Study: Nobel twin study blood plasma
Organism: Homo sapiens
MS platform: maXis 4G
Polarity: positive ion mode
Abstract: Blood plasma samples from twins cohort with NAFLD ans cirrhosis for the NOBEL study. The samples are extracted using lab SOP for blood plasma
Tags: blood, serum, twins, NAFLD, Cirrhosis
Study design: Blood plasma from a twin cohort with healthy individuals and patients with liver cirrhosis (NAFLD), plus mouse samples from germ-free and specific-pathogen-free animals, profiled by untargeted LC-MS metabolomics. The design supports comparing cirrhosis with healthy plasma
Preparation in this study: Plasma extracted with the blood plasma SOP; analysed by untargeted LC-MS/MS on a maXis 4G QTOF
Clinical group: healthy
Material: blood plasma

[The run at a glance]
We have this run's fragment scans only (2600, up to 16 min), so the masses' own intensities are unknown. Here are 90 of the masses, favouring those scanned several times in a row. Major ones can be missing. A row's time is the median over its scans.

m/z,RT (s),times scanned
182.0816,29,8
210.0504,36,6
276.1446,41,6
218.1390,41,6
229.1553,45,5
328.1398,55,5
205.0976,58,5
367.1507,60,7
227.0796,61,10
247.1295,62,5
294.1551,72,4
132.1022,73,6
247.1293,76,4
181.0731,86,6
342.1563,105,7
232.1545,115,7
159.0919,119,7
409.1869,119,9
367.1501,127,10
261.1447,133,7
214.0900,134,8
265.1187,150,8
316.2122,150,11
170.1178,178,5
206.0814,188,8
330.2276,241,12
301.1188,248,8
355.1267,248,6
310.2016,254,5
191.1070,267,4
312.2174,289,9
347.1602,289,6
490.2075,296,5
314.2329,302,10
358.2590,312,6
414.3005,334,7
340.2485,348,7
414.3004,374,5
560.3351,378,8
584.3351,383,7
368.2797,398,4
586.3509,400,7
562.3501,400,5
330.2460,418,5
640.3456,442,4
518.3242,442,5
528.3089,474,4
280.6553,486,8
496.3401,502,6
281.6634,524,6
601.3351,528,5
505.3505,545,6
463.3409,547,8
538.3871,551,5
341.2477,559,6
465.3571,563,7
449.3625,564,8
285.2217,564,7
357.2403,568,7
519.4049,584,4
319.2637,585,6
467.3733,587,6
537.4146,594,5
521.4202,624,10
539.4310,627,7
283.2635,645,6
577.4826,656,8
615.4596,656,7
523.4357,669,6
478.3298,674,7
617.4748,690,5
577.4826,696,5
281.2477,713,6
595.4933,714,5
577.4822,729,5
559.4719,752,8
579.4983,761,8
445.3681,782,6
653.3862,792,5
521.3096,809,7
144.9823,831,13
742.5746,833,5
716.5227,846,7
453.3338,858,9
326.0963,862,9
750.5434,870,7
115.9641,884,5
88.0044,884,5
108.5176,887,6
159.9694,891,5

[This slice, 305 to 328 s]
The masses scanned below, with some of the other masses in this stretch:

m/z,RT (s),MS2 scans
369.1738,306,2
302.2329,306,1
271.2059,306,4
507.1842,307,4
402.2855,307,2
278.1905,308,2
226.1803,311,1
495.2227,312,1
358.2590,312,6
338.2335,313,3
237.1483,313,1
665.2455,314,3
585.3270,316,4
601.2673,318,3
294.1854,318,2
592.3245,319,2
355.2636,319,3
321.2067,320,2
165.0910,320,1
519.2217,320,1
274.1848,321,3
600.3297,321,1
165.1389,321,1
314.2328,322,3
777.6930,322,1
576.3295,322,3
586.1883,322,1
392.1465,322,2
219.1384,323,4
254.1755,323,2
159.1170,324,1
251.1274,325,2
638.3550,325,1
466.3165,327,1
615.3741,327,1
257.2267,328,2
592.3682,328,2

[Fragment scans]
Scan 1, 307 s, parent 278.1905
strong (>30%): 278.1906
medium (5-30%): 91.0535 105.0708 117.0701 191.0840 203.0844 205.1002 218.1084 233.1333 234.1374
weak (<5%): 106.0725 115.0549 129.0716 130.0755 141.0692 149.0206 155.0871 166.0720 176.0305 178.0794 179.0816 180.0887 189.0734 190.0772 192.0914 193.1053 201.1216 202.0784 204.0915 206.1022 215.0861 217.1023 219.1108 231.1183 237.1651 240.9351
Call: Tentative composition C20H24N+. This scan alone may not settle the call.

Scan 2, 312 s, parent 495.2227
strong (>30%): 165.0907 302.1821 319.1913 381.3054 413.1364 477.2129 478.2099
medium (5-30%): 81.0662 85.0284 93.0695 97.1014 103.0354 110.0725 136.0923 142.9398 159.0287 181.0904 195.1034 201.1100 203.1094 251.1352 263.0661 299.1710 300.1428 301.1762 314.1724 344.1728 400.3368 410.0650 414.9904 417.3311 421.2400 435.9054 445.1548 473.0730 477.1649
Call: Tentative composition C25H35O10+. Some main peaks are unassigned, so the spectrum may be mixed.

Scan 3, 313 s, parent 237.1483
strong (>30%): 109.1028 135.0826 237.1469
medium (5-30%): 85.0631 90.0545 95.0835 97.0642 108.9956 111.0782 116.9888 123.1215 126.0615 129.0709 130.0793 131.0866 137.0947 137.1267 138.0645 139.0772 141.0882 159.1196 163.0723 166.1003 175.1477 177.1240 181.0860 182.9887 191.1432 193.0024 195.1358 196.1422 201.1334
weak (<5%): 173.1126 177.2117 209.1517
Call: Precursor loses CH2O2 to 191.1432, C4H8 to 181.0860.

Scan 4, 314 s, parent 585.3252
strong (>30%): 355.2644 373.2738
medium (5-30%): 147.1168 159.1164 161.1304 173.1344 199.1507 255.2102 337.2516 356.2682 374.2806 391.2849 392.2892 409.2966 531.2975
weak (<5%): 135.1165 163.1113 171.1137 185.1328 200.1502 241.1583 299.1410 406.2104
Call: Ion formula C30H49O11+; adduct and structure open.

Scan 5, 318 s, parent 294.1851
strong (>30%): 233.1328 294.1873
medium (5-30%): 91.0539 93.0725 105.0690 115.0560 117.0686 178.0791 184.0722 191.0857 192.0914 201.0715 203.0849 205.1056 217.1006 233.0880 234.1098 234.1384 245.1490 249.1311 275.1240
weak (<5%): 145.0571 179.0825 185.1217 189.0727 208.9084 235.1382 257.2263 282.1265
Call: Ion formula C20H24NO+; adduct and structure open. Class: Dibenzocycloheptenes.

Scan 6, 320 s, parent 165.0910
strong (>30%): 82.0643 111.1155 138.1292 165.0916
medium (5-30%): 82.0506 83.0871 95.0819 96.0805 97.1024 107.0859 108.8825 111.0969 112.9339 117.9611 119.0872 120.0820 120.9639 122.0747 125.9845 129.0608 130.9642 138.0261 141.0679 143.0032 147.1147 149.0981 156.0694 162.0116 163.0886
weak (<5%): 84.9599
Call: Small ions: 107.0859 C8H11+, 96.0805 C6H10N+.

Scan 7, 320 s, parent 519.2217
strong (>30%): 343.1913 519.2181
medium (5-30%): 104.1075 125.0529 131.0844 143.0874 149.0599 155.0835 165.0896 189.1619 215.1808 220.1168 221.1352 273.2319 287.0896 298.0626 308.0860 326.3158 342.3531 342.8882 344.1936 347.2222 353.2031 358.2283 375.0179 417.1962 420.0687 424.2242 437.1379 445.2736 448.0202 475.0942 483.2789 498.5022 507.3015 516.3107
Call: Precursor loses C6H8O6 to 343.1913. Small ions: 104.1075 C5H14NO+. Possible markers: 104.1075 (choline).

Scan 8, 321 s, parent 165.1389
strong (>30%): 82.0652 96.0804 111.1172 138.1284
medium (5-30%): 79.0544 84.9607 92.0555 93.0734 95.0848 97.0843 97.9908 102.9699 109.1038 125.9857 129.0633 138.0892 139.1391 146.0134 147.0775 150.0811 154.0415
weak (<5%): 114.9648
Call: Ion formula C10H17N2+; adduct and structure open. This scan alone may not settle the call.
Chance of each structure for C10H16N2 [M+H]+: 2,2,5,5-tetramethylhexanedinitrile, CC(C)(C#N)CCC(C)(C)C#N 0.08; 2,5-diisocyano-2,5-dimethylhexane, [C-]#[N+]C(C)(C)CCC(C)(C)[N+]#[C-] 0.06; not listed 0.86

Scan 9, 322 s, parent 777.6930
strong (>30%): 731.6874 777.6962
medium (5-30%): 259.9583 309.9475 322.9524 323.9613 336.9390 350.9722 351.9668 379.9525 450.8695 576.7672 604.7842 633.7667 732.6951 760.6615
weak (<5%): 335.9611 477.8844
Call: Ion formula C47H94NaO6+; adduct and structure open.

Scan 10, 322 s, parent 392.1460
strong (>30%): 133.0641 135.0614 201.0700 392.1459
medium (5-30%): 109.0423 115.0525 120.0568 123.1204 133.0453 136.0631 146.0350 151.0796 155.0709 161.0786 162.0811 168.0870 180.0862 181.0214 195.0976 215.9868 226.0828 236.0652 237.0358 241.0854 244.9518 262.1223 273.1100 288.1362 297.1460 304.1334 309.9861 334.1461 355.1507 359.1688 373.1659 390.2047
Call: Ion formula C24H20F2NO2+; adduct and structure open.

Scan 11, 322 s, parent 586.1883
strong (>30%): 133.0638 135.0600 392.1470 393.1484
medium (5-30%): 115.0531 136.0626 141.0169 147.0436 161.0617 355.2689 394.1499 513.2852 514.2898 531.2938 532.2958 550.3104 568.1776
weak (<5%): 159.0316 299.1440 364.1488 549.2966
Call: Tentative composition C30H30F2NO9+. Class: Organooxygen compounds.

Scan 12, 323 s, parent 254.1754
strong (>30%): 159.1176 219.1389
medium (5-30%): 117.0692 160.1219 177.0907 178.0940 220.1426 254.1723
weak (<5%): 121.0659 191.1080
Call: Tentative formulas, best first: C14H24NO3+, score 0.89. The first would be C14H23NO3 as [M+H]+. Precursor loses H2O + NH3 to 219.1389.

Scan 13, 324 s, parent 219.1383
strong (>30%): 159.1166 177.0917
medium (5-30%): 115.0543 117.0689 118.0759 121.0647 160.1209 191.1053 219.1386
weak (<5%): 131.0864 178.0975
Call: Tentative composition C14H19O2+. The call may need more than this one scan.

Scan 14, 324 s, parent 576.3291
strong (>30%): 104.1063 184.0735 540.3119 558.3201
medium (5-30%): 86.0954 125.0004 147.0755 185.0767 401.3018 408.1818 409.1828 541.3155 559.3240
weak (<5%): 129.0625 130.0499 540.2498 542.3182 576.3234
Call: Probably LPC 20:4;O2, C28H50NO9P, as [M+H]+.

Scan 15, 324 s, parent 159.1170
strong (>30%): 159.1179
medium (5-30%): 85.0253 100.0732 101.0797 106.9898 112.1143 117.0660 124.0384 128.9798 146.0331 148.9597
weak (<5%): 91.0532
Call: Ion formula C12H15+; adduct and structure open. May be an in-source fragment.

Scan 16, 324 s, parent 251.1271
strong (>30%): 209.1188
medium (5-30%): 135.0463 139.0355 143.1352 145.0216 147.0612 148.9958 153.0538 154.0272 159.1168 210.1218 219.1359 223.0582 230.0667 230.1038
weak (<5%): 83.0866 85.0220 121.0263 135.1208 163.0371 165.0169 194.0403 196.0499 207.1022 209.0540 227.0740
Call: Tentative composition C14H19O4+. This scan alone may not settle the call.

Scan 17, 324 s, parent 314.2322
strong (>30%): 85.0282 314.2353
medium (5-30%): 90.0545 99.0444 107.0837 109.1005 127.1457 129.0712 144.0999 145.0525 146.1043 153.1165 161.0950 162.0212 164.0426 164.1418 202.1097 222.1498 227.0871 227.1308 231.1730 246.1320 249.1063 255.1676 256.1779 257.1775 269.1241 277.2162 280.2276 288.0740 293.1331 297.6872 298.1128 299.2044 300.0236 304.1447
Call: Small ions: 99.0444 C5H7O2+, 90.0545 C3H8NO2+, 85.0282 C4H5O2+.

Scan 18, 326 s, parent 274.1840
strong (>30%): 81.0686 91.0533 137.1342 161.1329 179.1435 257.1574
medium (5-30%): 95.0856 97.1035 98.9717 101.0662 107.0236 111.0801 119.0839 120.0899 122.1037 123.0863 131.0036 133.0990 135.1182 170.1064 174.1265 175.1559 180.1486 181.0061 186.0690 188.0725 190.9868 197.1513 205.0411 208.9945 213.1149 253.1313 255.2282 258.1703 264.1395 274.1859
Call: Ion formula C14H28NO2S+; adduct and structure open. This scan alone may not settle the call.

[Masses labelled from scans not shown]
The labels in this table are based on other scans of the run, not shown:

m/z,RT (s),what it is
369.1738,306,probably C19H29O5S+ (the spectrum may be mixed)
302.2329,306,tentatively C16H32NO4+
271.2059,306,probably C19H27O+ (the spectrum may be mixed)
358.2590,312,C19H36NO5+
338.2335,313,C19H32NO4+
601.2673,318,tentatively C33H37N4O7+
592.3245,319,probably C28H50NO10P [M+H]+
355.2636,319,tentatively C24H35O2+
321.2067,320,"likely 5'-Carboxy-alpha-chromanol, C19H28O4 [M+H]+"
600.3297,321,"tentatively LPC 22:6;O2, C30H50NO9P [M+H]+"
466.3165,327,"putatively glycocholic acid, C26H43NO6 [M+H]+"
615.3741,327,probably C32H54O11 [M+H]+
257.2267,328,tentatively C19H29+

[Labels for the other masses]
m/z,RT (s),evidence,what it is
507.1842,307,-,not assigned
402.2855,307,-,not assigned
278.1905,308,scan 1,tentatively C20H24N+
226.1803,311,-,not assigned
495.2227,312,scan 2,tentatively C25H35O10+ (the spectrum may be mixed)
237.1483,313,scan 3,not assigned
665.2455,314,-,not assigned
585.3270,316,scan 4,C30H49O11+
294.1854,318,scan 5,C20H24NO+
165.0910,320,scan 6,not assigned
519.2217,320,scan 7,not assigned
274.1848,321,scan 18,probably C14H28NO2S+
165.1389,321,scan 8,probably C10H17N2+
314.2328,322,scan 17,not assigned
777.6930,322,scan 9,C47H94NaO6+
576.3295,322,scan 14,"likely LPC 20:4;O2, C28H50NO9P [M+H]+"
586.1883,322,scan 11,tentatively C30H30F2NO9+
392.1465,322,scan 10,probably C24H20F2NO2+
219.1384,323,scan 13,tentatively C14H19O2+
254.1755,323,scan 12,not assigned
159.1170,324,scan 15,probably C12H15+
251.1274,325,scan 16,tentatively C14H19O4+
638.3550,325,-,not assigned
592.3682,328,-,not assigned